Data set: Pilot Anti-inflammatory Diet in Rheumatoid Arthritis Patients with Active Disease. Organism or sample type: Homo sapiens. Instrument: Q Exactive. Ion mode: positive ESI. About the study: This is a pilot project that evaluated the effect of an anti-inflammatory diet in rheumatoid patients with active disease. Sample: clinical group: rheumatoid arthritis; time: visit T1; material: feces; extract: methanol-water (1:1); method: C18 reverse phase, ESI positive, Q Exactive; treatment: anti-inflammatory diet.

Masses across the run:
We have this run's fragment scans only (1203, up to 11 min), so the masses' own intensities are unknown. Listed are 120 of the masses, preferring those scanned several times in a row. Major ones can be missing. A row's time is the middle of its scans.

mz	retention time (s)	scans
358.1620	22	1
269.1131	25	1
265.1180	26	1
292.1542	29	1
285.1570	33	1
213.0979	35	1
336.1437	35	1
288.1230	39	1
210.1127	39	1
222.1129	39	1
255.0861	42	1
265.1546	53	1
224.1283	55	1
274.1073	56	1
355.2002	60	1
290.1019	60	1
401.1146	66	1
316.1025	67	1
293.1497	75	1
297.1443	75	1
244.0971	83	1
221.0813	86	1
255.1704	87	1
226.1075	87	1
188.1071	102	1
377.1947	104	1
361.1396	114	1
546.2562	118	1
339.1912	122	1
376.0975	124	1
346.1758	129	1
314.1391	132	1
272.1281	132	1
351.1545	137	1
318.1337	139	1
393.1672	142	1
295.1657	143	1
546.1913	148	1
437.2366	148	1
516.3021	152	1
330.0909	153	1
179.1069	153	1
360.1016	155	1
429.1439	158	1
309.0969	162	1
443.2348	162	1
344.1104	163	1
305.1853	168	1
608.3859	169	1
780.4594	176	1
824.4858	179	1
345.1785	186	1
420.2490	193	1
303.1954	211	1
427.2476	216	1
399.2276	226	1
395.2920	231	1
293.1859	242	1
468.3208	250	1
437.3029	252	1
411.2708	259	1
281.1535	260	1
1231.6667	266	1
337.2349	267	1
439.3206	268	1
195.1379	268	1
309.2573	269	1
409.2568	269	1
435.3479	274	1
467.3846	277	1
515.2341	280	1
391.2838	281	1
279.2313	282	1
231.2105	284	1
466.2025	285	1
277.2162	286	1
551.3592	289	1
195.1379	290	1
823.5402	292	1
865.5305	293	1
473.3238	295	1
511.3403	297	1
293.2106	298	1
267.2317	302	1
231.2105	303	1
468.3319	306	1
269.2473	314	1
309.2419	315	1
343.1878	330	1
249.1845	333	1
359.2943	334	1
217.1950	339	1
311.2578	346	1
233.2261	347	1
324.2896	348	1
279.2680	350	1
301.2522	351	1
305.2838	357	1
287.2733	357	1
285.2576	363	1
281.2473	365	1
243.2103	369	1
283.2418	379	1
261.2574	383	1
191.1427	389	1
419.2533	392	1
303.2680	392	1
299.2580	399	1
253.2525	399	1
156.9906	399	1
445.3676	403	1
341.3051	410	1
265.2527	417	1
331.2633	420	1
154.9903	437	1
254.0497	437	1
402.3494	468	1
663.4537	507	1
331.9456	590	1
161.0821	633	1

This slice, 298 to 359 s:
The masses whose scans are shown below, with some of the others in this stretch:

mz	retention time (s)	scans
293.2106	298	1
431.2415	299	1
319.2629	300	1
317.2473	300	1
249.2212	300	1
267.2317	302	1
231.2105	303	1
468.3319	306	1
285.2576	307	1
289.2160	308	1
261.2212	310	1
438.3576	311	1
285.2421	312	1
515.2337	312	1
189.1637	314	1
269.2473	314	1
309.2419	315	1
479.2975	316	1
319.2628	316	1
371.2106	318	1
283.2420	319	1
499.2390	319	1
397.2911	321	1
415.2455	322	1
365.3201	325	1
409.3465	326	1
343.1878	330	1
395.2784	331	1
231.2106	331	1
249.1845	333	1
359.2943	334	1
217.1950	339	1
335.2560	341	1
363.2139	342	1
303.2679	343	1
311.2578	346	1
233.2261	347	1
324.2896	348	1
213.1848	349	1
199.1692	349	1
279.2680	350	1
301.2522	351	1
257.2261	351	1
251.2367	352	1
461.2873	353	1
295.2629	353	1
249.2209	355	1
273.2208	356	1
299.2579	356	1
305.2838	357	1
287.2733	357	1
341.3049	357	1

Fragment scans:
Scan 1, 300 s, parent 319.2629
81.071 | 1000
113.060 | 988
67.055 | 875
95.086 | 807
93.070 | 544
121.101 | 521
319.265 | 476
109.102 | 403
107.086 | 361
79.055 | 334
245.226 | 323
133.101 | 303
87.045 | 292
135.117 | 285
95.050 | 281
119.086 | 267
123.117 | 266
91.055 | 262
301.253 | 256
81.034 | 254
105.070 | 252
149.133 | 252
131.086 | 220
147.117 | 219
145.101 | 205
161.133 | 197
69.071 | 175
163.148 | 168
Ion formula C21H35O2+; adduct and structure open. (p = 1.00).
Annotated peaks: 67.055 C5H7+ | 69.071 C5H9+ | 79.055 C6H7+ | 81.034 C5H5O+ | 81.071 C6H9+ | 87.045 C4H7O2+ | 91.055 C7H7+ | 93.070 C7H9+ | 95.050 C6H7O+ | 95.086 C7H11+ | 105.070 C8H9+ | 107.086 C8H11+ | 109.102 C8H13+ | 113.060 C6H9O2+ | 119.086 C9H11+ | 121.101 C9H13+ | 123.117 C9H15+ | 131.086 C10H11+ | 133.101 C10H13+ | 135.117 C10H15+ | 145.101 C11H13+ | 147.117 C11H15+ | 149.133 C11H17+ | 161.133 C12H17+ | 163.148 C12H19+ | 245.226 C18H29+ | 301.253 C21H33O+ | 319.265 C21H35O2+ precursor

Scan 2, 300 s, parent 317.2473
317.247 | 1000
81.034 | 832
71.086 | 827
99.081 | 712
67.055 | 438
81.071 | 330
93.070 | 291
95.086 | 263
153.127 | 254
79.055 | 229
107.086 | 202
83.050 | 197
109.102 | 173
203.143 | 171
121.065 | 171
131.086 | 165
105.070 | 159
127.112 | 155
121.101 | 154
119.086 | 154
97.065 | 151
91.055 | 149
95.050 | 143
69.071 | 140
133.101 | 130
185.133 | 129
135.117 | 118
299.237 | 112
Ion formula C21H33O2+; adduct and structure open. (p = 0.99).
Ranked candidates for C21H32O2 [M+H]+: CCCCCC(=O)C=CC=CCCCCCCCc1ccco1 (in silico) 11% | not listed 89%
Annotated peaks: 67.055 C5H7+ | 69.071 C5H9+ | 71.086 C5H11+ | 79.055 C6H7+ | 81.034 C5H5O+ | 81.071 C6H9+ | 83.050 C5H7O+ | 91.055 C7H7+ | 93.070 C7H9+ | 95.050 C6H7O+ | 95.086 C7H11+ | 97.065 C6H9O+ | 99.081 C6H11O+ | 105.070 C8H9+ | 107.086 C8H11+ | 109.102 C8H13+ | 119.086 C9H11+ | 121.065 C8H9O+ | 121.101 C9H13+ | 127.112 C8H15O+ | 131.086 C10H11+ | 133.101 C10H13+ | 135.117 C10H15+ | 153.127 C10H17O+ | 185.133 C14H17+ | 203.143 C14H19O+ | 299.237 C21H31O+ | 317.247 C21H33O2+ precursor

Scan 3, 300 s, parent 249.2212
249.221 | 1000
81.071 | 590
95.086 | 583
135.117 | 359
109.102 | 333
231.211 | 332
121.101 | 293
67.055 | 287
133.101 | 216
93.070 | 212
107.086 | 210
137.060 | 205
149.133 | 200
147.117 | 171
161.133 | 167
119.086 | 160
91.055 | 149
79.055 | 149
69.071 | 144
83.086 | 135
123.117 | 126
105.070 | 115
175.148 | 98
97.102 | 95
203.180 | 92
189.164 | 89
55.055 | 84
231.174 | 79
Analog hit: FA 18:2 | [M+H-H2O]+ | delta -14.0157 | -CH2. Ion formula C17H29O+. The link is tentative.
Annotated peaks: 67.055 C5H7+ | 69.071 C5H9+ | 79.055 C6H7+ | 81.071 C6H9+ | 83.086 C6H11+ | 91.055 C7H7+ | 93.070 C7H9+ | 95.086 C7H11+ | 97.102 C7H13+ | 105.070 C8H9+ | 107.086 C8H11+ | 109.102 C8H13+ | 119.086 C9H11+ | 121.101 C9H13+ | 123.117 C9H15+ | 133.101 C10H13+ | 135.117 C10H15+ | 147.117 C11H15+ | 149.133 C11H17+ | 161.133 C12H17+ | 175.148 C13H19+ | 189.164 C14H21+ | 203.180 C15H23+ | 231.211 C17H27+ | 249.221 C17H29O+ precursor

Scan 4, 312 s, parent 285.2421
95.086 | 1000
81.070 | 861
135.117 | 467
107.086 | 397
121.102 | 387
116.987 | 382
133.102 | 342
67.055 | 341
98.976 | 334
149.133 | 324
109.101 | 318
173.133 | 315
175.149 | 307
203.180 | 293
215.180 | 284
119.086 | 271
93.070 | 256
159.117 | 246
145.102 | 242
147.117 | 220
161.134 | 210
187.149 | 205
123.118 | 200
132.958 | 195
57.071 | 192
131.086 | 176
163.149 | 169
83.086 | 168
C17H33O3+; most likely C17H32O3 as [M+H]+. No structure assigned. (p = 0.70).
Annotated peaks: 57.071 C4H9+ | 67.055 C5H7+ | 81.070 C6H9+ | 83.086 C6H11+ | 93.070 C7H9+ | 95.086 C7H11+ | 107.086 C8H11+ | 109.101 C8H13+ | 119.086 C9H11+ | 121.102 C9H13+ | 123.118 C9H15+ | 131.086 C10H11+ | 133.102 C10H13+ | 135.117 C10H15+ | 145.102 C11H13+ | 147.117 C11H15+ | 149.133 C11H17+ | 187.149 C14H19+ | 203.180 C15H23+ | 215.180 C16H23+

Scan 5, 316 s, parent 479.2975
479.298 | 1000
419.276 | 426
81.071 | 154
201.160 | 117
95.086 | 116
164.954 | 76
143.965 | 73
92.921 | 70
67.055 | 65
Tentative composition C25H44NaO7+. (p = 0.71).
Annotated peaks: 67.055 C5H7+ | 81.071 C6H9+ | 95.086 C7H11+ | 419.276 C23H40NaO5+ | 479.298 C25H44NaO7+ precursor

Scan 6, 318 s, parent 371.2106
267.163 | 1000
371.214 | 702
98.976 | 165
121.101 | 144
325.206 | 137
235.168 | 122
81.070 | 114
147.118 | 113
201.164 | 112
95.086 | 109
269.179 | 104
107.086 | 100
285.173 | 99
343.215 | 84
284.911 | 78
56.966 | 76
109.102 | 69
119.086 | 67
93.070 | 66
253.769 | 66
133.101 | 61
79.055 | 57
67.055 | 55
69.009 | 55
Precursor loses CH2O2 to 325.206. Low-mass fragments fit 147.118 C11H15+, 133.101 C10H13+, 121.101 C9H13+, 119.086 C9H11+, 109.102 C8H13+, 107.086 C8H11+, 95.086 C7H11+, 93.070 C7H9+, 81.070 C6H9+, 79.055 C6H7+, 69.009 C2HN2O+, 67.055 C5H7+. Formula: undetermined. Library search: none.

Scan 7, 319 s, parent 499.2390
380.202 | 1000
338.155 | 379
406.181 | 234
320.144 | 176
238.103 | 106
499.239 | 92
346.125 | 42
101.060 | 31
[M+H]+ of C31H31FN2O3, probably CC(C)c1c(C(=O)Nc2ccccc2)c(-c2ccccc2)c(-c2ccc(F)cc2)n1CCCCC(=O)O. (p = 0.78).
Ranked candidates for C31H31FN2O3 [M+H]+: CC(C)c1c(C(=O)Nc2ccccc2)c(-c2ccccc2)c(-c2ccc(F)cc2)n1CCCCC(=O)O 78% | not listed 22%
Annotated peaks: 238.103 C16H13FN+ | 346.125 C22H17FNO2+ | 499.239 C31H32FN2O3+ precursor

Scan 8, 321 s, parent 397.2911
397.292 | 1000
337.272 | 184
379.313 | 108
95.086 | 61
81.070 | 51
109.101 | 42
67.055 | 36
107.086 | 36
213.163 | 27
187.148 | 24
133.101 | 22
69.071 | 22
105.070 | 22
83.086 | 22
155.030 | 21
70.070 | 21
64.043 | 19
Precursor loses C2H4O2 to 337.272. Low-mass fragments fit 133.101 C10H13+, 109.101 C8H13+, 107.086 C8H11+, 105.070 C8H9+, 95.086 C7H11+, 83.086 C6H11+, 81.070 C6H9+, 69.071 C5H9+, 67.055 C5H7+. Formula: undetermined. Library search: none.

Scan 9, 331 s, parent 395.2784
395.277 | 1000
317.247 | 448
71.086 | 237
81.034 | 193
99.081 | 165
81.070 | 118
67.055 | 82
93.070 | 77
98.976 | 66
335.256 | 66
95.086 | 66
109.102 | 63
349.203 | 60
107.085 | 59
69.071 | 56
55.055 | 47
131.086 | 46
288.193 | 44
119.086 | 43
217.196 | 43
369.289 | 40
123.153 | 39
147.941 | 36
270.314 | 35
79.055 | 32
Formula candidates: C23H39O5+ 0.75. Assuming C23H39O5+: assigned product ions: 317.247 C21H33O2+, 217.196 C16H25+, 131.086 C10H11+, 119.086 C9H11+, 109.102 C8H13+, 107.085 C8H11+, 99.081 C6H11O+, 95.086 C7H11+, 93.070 C7H9+, 81.070 C6H9+, 81.034 C5H5O+, 79.055 C6H7+, 71.086 C5H11+, 69.071 C5H9+, 67.055 C5H7+, 55.055 C4H7+. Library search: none.

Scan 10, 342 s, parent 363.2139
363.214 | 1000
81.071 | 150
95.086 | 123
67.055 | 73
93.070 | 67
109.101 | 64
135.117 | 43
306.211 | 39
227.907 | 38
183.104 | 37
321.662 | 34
Tentative composition C19H32NaO5+. Another ion of the same compound would help confirm this. (p = 0.82).
Annotated peaks: 67.055 C5H7+ | 81.071 C6H9+ | 93.070 C7H9+ | 95.086 C7H11+ | 109.101 C8H13+ | 135.117 C10H15+ | 363.214 C19H32NaO5+ precursor

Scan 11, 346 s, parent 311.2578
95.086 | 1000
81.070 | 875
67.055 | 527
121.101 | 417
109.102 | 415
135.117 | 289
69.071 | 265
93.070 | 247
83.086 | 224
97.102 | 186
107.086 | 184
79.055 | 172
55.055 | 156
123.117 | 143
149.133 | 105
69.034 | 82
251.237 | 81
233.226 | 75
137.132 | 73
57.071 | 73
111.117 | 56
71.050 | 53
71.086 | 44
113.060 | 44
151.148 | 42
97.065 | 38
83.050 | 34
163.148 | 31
Ion formula C19H35O3+; adduct and structure open. (p = 1.00).
Annotated peaks: 55.055 C4H7+ | 57.071 C4H9+ | 67.055 C5H7+ | 69.034 C4H5O+ | 69.071 C5H9+ | 71.050 C4H7O+ | 71.086 C5H11+ | 79.055 C6H7+ | 81.070 C6H9+ | 83.086 C6H11+ | 93.070 C7H9+ | 95.086 C7H11+ | 97.102 C7H13+ | 107.086 C8H11+ | 109.102 C8H13+ | 111.117 C8H15+ | 113.060 C6H9O2+ | 121.101 C9H13+ | 123.117 C9H15+ | 135.117 C10H15+ | 137.132 C10H17+ | 149.133 C11H17+ | 151.148 C11H19+ | 233.226 C17H29+ | 251.237 C17H31O+

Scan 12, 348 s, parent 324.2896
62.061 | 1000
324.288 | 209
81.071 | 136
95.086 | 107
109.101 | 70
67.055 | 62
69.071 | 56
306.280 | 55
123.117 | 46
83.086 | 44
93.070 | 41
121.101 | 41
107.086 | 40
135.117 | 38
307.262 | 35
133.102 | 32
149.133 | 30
Lipid NAE 18:2 (C20H37NO2, [M+H]+); chains and positions are not fixed. (p = 0.97).
Annotated peaks: 62.061 C2H8NO+ | 67.055 C5H7+ | 69.071 C5H9+ | 81.071 C6H9+ | 83.086 C6H11+ | 93.070 C7H9+ | 95.086 C7H11+ | 109.101 C8H13+ | 121.101 C9H13+ | 123.117 C9H15+ | 306.280 C20H36NO+ | 324.288 C20H38NO2+ precursor

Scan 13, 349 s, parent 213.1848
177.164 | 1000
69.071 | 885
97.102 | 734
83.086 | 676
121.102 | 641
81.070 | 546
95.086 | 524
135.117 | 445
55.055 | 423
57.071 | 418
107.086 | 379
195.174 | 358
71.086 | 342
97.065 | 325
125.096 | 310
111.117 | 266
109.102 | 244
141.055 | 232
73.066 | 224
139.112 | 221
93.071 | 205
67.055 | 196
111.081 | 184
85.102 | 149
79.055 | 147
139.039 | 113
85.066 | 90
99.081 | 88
Ion formula C13H25O2+; adduct and structure open. (p = 1.00).
Ranked candidates: 13-Hydroxytridecanoic acid, O=C(O)CCCCCCCCCCCCO as [M+H-H2O]+ 4% | delta-Tridecalactone, CCCCCCCCC1CCCC(=O)O1 as [M+H]+ 4% | 8-hydroxytridecanoic acid, CCCCCC(O)CCCCCCC(=O)O as [M+H-H2O]+ 3% | not listed 89%
Annotated peaks: 55.055 C4H7+ | 57.071 C4H9+ | 67.055 C5H7+ | 69.071 C5H9+ | 71.086 C5H11+ | 73.066 C4H9O+ | 79.055 C6H7+ | 81.070 C6H9+ | 83.086 C6H11+ | 85.066 C5H9O+ | 85.102 C6H13+ | 93.071 C7H9+ | 95.086 C7H11+ | 97.065 C6H9O+ | 97.102 C7H13+ | 99.081 C6H11O+ | 107.086 C8H11+ | 109.102 C8H13+ | 111.081 C7H11O+ | 111.117 C8H15+ | 125.096 C8H13O+ | 135.117 C10H15+ | 139.112 C9H15O+ | 177.164 C13H21+ | 195.174 C13H23O+

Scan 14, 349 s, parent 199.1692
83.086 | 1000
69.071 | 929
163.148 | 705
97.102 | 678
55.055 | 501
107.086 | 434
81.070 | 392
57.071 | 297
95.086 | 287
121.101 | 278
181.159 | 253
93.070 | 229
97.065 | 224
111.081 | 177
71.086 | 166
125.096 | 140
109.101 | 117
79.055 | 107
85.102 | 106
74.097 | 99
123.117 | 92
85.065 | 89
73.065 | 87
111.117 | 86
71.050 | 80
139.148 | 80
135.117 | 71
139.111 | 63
Ion formula C12H23O2+; adduct and structure open. (p = 1.00).
Annotated peaks: 55.055 C4H7+ | 57.071 C4H9+ | 69.071 C5H9+ | 71.050 C4H7O+ | 71.086 C5H11+ | 73.065 C4H9O+ | 79.055 C6H7+ | 81.070 C6H9+ | 83.086 C6H11+ | 85.065 C5H9O+ | 85.102 C6H13+ | 93.070 C7H9+ | 95.086 C7H11+ | 97.065 C6H9O+ | 97.102 C7H13+ | 107.086 C8H11+ | 109.101 C8H13+ | 111.081 C7H11O+ | 111.117 C8H15+ | 121.101 C9H13+ | 123.117 C9H15+ | 125.096 C8H13O+ | 135.117 C10H15+ | 139.111 C9H15O+ | 139.148 C10H19+ | 163.148 C12H19+ | 181.159 C12H21O+

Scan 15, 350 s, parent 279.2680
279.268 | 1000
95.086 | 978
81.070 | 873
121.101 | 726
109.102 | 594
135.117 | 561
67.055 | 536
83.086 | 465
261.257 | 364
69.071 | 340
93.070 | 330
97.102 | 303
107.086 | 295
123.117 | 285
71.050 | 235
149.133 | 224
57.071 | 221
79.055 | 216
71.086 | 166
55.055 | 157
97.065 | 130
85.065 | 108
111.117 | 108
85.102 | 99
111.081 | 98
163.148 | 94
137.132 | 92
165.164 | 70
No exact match. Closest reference: FA 18:1 ([M+H-H2O]+ 265.2526), shifted by +14.0157 (+CH2). Ion formula C19H35O+. Probably one more CH2 (methylated form or homolog); the site is not known.
Annotated peaks: 55.055 C4H7+ | 57.071 C4H9+ | 67.055 C5H7+ | 69.071 C5H9+ | 71.050 C4H7O+ | 71.086 C5H11+ | 79.055 C6H7+ | 81.070 C6H9+ | 83.086 C6H11+ | 85.065 C5H9O+ | 85.102 C6H13+ | 93.070 C7H9+ | 95.086 C7H11+ | 97.065 C6H9O+ | 97.102 C7H13+ | 107.086 C8H11+ | 109.102 C8H13+ | 111.081 C7H11O+ | 111.117 C8H15+ | 121.101 C9H13+ | 123.117 C9H15+ | 135.117 C10H15+ | 137.132 C10H17+ | 149.133 C11H17+ | 163.148 C12H19+ | 165.164 C12H21+ | 261.257 C19H33+ | 279.268 C19H35O+ precursor

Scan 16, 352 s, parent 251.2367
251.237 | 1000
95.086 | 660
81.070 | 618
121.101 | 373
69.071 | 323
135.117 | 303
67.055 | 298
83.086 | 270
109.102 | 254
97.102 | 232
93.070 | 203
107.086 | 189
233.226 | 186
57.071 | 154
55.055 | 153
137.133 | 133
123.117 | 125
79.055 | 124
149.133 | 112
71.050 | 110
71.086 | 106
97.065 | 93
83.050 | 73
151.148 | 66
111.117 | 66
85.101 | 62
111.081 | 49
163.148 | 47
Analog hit: FA 18:1 | [M+H-H2O]+ | delta -14.0157 | -CH2. That gives C17H31O+.
Annotated peaks: 55.055 C4H7+ | 57.071 C4H9+ | 67.055 C5H7+ | 69.071 C5H9+ | 71.050 C4H7O+ | 71.086 C5H11+ | 79.055 C6H7+ | 81.070 C6H9+ | 83.050 C5H7O+ | 83.086 C6H11+ | 85.101 C6H13+ | 93.070 C7H9+ | 95.086 C7H11+ | 97.065 C6H9O+ | 97.102 C7H13+ | 107.086 C8H11+ | 109.102 C8H13+ | 111.081 C7H11O+ | 111.117 C8H15+ | 121.101 C9H13+ | 123.117 C9H15+ | 135.117 C10H15+ | 137.133 C10H17+ | 149.133 C11H17+ | 151.148 C11H19+ | 163.148 C12H19+ | 233.226 C17H29+ | 251.237 C17H31O+ precursor

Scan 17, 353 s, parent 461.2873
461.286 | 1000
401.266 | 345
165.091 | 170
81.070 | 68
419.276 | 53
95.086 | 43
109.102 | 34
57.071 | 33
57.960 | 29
C25H42NaO6+; most likely C25H42O6 as [M+Na]+. No structure assigned. (p = 0.94).
Annotated peaks: 57.071 C4H9+ | 81.070 C6H9+ | 95.086 C7H11+ | 109.102 C8H13+ | 165.091 C10H13O2+ | 401.266 C23H38NaO4+ | 419.276 C23H40NaO5+ | 461.286 C25H42NaO6+ precursor

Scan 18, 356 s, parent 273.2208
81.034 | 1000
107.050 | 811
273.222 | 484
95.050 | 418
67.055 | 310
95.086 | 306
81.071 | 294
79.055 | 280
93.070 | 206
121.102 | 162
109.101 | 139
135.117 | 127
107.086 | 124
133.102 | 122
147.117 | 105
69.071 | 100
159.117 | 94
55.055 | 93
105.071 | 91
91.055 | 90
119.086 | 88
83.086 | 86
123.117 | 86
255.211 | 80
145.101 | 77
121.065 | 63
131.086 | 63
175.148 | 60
Ion formula C19H29O+; adduct and structure open. (p = 1.00).
Annotated peaks: 55.055 C4H7+ | 67.055 C5H7+ | 69.071 C5H9+ | 79.055 C6H7+ | 81.034 C5H5O+ | 81.071 C6H9+ | 83.086 C6H11+ | 91.055 C7H7+ | 93.070 C7H9+ | 95.050 C6H7O+ | 95.086 C7H11+ | 105.071 C8H9+ | 107.050 C7H7O+ | 107.086 C8H11+ | 109.101 C8H13+ | 119.086 C9H11+ | 121.065 C8H9O+ | 121.102 C9H13+ | 123.117 C9H15+ | 131.086 C10H11+ | 133.102 C10H13+ | 135.117 C10H15+ | 145.101 C11H13+ | 147.117 C11H15+ | 159.117 C12H15+ | 175.148 C13H19+ | 255.211 C19H27+ | 273.222 C19H29O+ precursor

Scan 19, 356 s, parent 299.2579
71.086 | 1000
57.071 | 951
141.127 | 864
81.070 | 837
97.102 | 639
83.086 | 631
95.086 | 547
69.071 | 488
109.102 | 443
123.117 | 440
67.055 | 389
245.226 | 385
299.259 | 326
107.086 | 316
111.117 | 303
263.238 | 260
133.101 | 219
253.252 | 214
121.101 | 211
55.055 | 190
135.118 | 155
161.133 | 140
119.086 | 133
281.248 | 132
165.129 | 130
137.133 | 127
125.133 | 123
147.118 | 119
Ion formula C18H35O3+; adduct and structure open. (p = 1.00).
Annotated peaks: 55.055 C4H7+ | 57.071 C4H9+ | 67.055 C5H7+ | 69.071 C5H9+ | 71.086 C5H11+ | 81.070 C6H9+ | 83.086 C6H11+ | 95.086 C7H11+ | 97.102 C7H13+ | 107.086 C8H11+ | 109.102 C8H13+ | 111.117 C8H15+ | 119.086 C9H11+ | 121.101 C9H13+ | 123.117 C9H15+ | 125.133 C9H17+ | 133.101 C10H13+ | 135.118 C10H15+ | 137.133 C10H17+ | 141.127 C9H17O+ | 161.133 C12H17+ | 245.226 C18H29+ | 263.238 C18H31O+ | 281.248 C18H33O2+ | 299.259 C18H35O3+ precursor

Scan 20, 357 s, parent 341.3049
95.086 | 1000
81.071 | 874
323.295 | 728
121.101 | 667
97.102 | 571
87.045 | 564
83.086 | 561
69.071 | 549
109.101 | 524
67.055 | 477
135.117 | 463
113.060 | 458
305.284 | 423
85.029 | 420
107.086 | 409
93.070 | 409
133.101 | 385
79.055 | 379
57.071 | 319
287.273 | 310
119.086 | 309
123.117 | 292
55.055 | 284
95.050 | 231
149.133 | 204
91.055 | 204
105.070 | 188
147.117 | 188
Level 3: related to FA 22:1, with +O -CH2 (+1.9793 Da). Formula C21H40O3, [M+H]+. The scaffold is a hypothesis.
Annotated peaks: 55.055 C4H7+ | 57.071 C4H9+ | 67.055 C5H7+ | 69.071 C5H9+ | 79.055 C6H7+ | 81.071 C6H9+ | 83.086 C6H11+ | 85.029 C4H5O2+ | 87.045 C4H7O2+ | 93.070 C7H9+ | 95.050 C6H7O+ | 95.086 C7H11+ | 97.102 C7H13+ | 107.086 C8H11+ | 109.101 C8H13+ | 113.060 C6H9O2+ | 121.101 C9H13+ | 123.117 C9H15+ | 135.117 C10H15+ | 149.133 C11H17+ | 305.284 C21H37O+ | 323.295 C21H39O2+

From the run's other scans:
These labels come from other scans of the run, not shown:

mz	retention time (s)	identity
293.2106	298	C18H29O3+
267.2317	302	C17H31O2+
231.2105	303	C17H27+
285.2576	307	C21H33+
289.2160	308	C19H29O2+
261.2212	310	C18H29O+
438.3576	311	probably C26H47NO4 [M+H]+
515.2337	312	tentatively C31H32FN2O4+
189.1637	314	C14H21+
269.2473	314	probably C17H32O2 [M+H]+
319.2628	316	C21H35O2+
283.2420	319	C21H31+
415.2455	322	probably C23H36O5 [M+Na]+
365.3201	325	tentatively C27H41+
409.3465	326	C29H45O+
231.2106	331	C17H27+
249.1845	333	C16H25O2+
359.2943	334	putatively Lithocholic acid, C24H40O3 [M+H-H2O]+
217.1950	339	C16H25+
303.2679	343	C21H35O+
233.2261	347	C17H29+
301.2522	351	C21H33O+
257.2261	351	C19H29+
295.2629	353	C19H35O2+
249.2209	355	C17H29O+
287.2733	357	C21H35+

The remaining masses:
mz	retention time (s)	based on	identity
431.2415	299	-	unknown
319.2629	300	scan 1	C21H35O2+
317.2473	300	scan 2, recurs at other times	C21H33O2+ (perhaps background, or a peak's tail)
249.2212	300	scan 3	C17H29O+
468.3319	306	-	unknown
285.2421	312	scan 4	probably C17H32O3 [M+H]+
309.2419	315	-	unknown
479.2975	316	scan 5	tentatively C25H44NaO7+
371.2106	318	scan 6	unknown
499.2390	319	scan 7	likely CC(C)c1c(C(=O)Nc2ccccc2)c(-c2ccccc2)c(-c2ccc(F)cc2)n1CCCCC(=O)O, C31H31FN2O3 [M+H]+
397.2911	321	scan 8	unknown
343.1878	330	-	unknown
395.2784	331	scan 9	unknown
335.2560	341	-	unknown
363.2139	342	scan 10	tentatively C19H32NaO5+
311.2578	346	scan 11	C19H35O3+
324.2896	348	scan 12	NAE 18:2, C20H37NO2 [M+H]+
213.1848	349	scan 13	C13H25O2+
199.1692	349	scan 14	C12H23O2+
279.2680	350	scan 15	C19H35O+
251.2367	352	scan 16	C17H31O+
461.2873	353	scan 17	probably C25H42O6 [M+Na]+
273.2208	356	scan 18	C19H29O+
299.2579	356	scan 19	C18H35O3+
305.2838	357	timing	probably [M+H-2H2O]+ of the molecule that gives 341.3049 (C21H40O3)
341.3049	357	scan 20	probably C21H40O3 [M+H]+

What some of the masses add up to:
- At 357 s, 2 masses probably come from one molecule, C21H40O3: 341.3049 [M+H]+ and 305.2838 [M+H-2H2O]+.